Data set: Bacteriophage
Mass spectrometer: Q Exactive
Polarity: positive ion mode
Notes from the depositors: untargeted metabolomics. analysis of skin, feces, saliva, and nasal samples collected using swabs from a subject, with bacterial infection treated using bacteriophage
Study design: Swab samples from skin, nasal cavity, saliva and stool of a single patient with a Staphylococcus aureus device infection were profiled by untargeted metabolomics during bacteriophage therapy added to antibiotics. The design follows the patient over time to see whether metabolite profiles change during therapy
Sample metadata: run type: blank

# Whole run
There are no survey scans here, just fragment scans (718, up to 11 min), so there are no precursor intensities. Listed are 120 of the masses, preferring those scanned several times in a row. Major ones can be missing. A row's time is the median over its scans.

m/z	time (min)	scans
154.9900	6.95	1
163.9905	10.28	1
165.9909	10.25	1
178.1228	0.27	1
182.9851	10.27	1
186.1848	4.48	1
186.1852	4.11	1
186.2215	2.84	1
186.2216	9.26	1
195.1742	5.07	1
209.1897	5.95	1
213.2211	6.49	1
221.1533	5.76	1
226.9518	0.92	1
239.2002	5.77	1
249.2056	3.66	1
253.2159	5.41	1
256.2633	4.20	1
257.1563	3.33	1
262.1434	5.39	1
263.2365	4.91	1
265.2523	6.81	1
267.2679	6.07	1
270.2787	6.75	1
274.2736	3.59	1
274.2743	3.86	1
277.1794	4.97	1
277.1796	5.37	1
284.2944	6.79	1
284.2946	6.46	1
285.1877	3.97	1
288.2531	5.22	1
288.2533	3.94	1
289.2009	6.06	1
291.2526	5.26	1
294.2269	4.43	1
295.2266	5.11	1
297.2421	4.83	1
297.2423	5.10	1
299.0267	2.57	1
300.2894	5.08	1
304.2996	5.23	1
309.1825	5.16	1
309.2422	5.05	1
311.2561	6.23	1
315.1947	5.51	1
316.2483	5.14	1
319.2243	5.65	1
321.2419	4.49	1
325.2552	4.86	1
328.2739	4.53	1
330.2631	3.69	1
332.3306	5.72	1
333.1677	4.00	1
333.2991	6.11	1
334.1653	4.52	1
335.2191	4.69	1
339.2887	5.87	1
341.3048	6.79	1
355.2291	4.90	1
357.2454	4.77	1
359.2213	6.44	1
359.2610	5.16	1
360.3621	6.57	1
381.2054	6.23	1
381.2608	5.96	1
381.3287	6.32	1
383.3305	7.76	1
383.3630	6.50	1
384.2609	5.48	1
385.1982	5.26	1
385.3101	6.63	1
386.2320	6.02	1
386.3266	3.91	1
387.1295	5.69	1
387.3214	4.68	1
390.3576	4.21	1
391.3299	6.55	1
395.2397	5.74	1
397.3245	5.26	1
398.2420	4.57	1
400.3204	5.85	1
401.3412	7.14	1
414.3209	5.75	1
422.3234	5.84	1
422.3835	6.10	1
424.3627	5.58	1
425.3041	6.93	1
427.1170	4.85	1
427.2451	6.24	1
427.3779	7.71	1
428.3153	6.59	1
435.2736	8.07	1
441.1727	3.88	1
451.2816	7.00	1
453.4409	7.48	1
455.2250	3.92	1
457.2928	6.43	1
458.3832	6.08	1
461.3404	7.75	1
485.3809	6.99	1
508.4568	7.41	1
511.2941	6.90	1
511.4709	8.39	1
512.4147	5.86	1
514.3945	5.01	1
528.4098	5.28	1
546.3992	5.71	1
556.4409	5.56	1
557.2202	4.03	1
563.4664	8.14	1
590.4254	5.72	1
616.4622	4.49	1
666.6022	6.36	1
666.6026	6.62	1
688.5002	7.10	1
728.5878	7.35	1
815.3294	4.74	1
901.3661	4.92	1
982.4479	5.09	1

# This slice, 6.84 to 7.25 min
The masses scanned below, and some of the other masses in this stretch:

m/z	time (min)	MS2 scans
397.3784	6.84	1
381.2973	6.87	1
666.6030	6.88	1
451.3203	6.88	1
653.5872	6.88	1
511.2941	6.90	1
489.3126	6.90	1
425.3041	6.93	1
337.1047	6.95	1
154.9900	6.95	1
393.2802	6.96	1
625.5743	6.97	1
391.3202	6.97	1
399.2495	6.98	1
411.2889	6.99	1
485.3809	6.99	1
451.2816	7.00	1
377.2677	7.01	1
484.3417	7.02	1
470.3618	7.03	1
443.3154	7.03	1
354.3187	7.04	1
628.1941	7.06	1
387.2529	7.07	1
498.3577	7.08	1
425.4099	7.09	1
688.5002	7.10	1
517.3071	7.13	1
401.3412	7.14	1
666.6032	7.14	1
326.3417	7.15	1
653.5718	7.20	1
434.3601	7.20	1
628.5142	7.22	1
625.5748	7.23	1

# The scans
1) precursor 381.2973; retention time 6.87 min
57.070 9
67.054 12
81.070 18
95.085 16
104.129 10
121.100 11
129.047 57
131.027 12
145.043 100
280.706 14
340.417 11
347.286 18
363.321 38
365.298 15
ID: Ion formula C21H42NaO4+; adduct and structure open. Another ion of the same compound would help confirm this.

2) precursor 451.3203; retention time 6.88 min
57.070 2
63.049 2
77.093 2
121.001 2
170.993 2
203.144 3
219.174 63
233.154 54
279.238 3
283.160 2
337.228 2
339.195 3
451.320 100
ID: Tentative composition C30H43O3+. Confidence 0.85.

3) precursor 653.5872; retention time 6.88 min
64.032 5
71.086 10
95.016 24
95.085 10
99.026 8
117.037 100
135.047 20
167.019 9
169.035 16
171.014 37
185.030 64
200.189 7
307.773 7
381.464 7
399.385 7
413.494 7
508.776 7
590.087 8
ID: Small ions: 95.085 C7H11+, 71.086 C5H11+. Formula: undetermined. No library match.

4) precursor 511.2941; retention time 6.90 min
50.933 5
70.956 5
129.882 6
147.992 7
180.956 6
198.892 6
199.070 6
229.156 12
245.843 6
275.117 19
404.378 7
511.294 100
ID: Ion formula C29H45NaO4P+; adduct and structure open. Another ion of the same compound would help confirm this.

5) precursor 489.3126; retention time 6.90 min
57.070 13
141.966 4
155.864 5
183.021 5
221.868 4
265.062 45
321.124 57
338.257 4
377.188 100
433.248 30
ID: Likely formula C29H45O4P ([M+H]+, ion C29H46O4P+). Confidence 0.95.

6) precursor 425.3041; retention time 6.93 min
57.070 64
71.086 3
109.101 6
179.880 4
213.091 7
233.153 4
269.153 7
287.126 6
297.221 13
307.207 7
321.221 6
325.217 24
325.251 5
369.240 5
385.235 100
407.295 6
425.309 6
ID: Small ions: 109.101 C8H13+, 57.070 C4H9+. Formula: undetermined. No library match.

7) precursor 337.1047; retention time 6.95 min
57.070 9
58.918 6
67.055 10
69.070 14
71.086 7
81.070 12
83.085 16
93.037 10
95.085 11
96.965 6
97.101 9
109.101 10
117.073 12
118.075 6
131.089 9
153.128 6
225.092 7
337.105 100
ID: Tentative composition C18H18NaO5+. This scan alone may not settle the call. Confidence 0.73.

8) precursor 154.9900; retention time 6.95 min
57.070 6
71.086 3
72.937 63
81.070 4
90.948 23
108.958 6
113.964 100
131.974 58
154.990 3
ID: Reads as inorganic or metal-containing ion. Confidence 0.80.

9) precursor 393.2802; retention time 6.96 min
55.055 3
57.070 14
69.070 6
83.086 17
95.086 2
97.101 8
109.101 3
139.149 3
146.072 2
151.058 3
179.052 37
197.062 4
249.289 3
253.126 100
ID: Small ions: 97.101 C7H13+, 83.086 C6H11+, 69.070 C5H9+, 57.070 C4H9+. Formula: undetermined. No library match.

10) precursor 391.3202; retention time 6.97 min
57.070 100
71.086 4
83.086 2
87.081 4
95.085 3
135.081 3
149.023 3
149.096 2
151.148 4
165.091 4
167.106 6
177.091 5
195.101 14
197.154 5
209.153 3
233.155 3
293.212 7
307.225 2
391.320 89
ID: Ion formula C25H43O3+; adduct and structure open. Confidence 1.00.
Structure candidates for C25H42O3 [M+H]+, most likely first: (3,5-ditert-butyl-4-hydroxyphenyl) undecanoate, CCCCCCCCCCC(=O)Oc1cc(C(C)(C)C)c(O)c(C(C)(C)C)c1: 0.04; (3,5-ditert-butyl-4-hydroxyphenyl) 9-methyldecanoate, CC(C)CCCCCCCC(=O)Oc1cc(C(C)(C)C)c(O)c(C(C)(C)C)c1: 0.04; (3,5-ditert-butyl-4-hydroxyphenyl) 2-methyldecanoate, CCCCCCCCC(C)C(=O)Oc1cc(C(C)(C)C)c(O)c(C(C)(C)C)c1: 0.04; none of these: 0.88

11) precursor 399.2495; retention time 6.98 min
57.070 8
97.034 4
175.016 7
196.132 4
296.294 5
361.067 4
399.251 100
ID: Ion formula C23H36NaO4+; adduct and structure open. Another ion of the same compound would help confirm this.

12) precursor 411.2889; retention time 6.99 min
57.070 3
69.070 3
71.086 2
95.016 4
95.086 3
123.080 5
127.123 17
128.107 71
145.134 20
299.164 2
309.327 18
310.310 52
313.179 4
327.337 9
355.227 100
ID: Losses from the precursor: C4H8 to 355.227. Small ions: 145.134 C7H17N2O+, 128.107 C7H14NO+, 127.123 C7H15N2+. Formula: undetermined. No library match.

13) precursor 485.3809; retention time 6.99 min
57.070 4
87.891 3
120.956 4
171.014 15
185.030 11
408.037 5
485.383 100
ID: Ion formula C26H54NaO6+; adduct and structure open. Another ion of the same compound would help confirm this.

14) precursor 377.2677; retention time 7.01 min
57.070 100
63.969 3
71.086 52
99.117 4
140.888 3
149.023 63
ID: Likely formula C23H36O4 ([M+H]+, ion C23H37O4+). Confidence 0.98.
Structure candidates for C23H36O4 [M+H]+, most likely first: CC(C)CCCCCOC(=O)c1ccccc1C(=O)OCCCCC(C)C (in silico): 0.12; none of these: 0.88

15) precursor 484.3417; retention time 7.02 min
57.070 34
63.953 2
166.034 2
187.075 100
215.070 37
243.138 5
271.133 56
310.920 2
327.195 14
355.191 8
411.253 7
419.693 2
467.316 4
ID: The ion is best explained as C30H46NO4+.

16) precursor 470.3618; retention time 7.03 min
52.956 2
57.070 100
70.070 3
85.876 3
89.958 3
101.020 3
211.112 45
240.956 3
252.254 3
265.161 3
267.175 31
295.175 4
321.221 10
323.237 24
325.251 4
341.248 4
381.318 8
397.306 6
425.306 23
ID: Likely formula C30H44O3 ([M+NH4]+, ion C30H48NO3+). Confidence 0.71.

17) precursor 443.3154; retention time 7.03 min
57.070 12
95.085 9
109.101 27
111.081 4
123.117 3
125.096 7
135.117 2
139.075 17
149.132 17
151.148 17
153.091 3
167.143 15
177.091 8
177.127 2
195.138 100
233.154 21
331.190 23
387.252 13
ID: Level 4: C28H43O4+.

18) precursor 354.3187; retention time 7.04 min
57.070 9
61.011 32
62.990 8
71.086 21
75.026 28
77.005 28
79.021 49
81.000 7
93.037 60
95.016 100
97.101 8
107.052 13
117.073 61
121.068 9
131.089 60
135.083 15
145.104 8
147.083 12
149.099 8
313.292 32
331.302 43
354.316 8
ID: Small ions: 97.101 C7H13+, 71.086 C5H11+, 57.070 C4H9+. Formula: undetermined. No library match.

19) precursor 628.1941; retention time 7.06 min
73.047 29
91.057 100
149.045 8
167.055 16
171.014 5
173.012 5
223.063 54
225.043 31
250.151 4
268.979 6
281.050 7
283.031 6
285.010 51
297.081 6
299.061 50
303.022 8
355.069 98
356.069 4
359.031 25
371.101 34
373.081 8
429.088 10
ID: Reads as siloxane background ion. Confidence 0.95.

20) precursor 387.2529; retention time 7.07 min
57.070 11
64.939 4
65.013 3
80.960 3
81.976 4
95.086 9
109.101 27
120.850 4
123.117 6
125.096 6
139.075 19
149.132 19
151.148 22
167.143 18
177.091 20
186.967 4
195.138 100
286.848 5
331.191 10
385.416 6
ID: Tentative composition C24H35O4+. Confidence 0.61.

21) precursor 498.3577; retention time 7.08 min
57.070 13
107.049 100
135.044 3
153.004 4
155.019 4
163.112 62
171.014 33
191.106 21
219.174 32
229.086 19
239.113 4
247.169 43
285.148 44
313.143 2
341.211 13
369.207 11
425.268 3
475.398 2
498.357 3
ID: Likely formula C31H44O4 ([M+NH4]+, ion C31H48NO4+). Confidence 0.87.

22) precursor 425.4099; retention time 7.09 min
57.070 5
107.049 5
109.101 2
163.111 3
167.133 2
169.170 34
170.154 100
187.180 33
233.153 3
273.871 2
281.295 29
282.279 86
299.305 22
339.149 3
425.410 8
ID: Likely formula C26H52N2O2 ([M+H]+, ion C26H53N2O2+). Confidence 0.99.
Structure candidates for C26H52N2O2 [M+H]+, most likely first: CCCCCCCCCCCCCCCC(=O)NCCNC(=O)CCCCCCC (in silico): 0.20; none of these: 0.80

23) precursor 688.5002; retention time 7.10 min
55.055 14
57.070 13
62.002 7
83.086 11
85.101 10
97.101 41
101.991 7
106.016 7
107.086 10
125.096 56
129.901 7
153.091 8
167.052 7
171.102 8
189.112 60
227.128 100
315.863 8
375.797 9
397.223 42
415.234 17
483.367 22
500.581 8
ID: Tentative composition C37H70NO10+.

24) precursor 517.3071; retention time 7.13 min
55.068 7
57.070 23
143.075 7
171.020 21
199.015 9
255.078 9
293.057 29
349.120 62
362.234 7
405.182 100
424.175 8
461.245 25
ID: Losses from the precursor: C4H8 to 461.245. Small ions: 57.070 C4H9+. Formula: undetermined. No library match.

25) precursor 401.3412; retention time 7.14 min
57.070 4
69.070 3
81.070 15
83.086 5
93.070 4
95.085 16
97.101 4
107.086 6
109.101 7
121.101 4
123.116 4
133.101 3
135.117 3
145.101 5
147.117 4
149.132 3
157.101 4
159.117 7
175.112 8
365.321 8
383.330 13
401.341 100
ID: Losses from the precursor: H2O to 383.330, 2 H2O to 365.321. Likely 7-Oxocholesterol, CC(C)CCCC(C)C1CCC2C3C(=O)C=C4CC(O)CCC4(C)C3CCC12C or a close isomer (C27H44O2, [M+H]+). Confidence 0.77. Likely class: Steroids and steroid derivatives.
Structure candidates for C27H44O2 [M+H]+, most likely first: 7-Oxocholesterol, CC(C)CCCC(C)C1CCC2C3C(=O)C=C4CC(O)CCC4(C)C3CCC12C: 0.35; CC(C)CCCC(C)C1CCC2C3C(=O)C4OC45CCCCC5(C)C3CCC12C: 0.06; CC(C)CCCC(C)C1CCC2C3C(C=O)=C4CC(O)CCC4(C)C3CCC12C: 0.04; CC(C)CCCC(C)C1CCC2C3C(=O)C=C4CCCC(O)C4(C)C3CCC12C: 0.04; CC(C)CCCC(C)C1CCC2C3=C(CCC21C)C1(C)CCC(O)CC1C(=O)C3 (in silico): 0.03; none of these: 0.48

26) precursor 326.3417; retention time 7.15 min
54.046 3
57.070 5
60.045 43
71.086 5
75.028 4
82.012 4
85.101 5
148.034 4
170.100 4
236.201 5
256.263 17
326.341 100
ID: Likely amylamine-C16:0, CCCCCCCCCCCCCCCC(=O)NCCCCC or a close isomer (C21H43NO, [M+H]+). Confidence 0.80.

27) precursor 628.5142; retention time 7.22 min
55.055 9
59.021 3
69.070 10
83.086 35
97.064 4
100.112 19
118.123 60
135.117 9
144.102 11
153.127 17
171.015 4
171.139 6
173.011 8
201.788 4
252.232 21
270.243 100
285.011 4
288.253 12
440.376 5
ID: Ion formula C36H70NO7+; adduct and structure open. Confidence 1.00.

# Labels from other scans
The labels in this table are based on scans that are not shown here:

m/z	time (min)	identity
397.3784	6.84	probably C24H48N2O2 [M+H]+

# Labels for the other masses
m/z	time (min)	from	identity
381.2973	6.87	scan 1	probably C21H42NaO4+
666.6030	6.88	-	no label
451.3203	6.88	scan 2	tentatively C30H43O3+
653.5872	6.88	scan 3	no label
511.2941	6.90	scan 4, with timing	probably [M+Na]+ of the molecule that gives 489.3126 (C29H45O4P)
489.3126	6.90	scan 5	probably C29H45O4P [M+H]+
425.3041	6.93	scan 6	no label
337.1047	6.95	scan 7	tentatively C18H18NaO5+
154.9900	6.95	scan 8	probably an inorganic or metal-containing ion
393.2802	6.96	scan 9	no label
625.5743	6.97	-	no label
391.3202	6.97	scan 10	C25H43O3+
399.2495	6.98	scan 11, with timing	probably [M+Na]+ of the molecule that gives 377.2677 (C23H36O4)
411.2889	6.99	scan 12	no label
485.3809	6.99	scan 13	probably C26H54NaO6+
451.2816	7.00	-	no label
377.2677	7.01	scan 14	probably C23H36O4 [M+H]+
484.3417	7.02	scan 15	C30H46NO4+
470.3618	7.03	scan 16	probably C30H44O3 [M+NH4]+
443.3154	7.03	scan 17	C28H43O4+
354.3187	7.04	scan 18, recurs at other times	no label (perhaps background, or a peak's tail)
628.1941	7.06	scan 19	probably a siloxane background ion
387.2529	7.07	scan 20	tentatively C24H35O4+
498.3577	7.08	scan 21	probably C31H44O4 [M+NH4]+
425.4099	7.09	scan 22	probably C26H52N2O2 [M+H]+
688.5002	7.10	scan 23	tentatively C37H70NO10+
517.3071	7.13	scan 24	no label
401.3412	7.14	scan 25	likely 7-Oxocholesterol or an isomer, C27H44O2 [M+H]+
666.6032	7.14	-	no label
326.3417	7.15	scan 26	likely amylamine-C16:0 or an isomer, C21H43NO [M+H]+, usually a lab contaminant
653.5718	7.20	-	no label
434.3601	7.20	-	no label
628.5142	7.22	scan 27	C36H70NO7+
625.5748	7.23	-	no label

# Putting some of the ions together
- At 6.90 min, 2 masses probably come from one molecule, C29H45O4P: 489.3126 [M+H]+ and 511.2941 [M+Na]+.
- At 7.01 min, 2 masses probably come from one molecule, C23H36O4: 377.2677 [M+H]+ and 399.2495 [M+Na]+.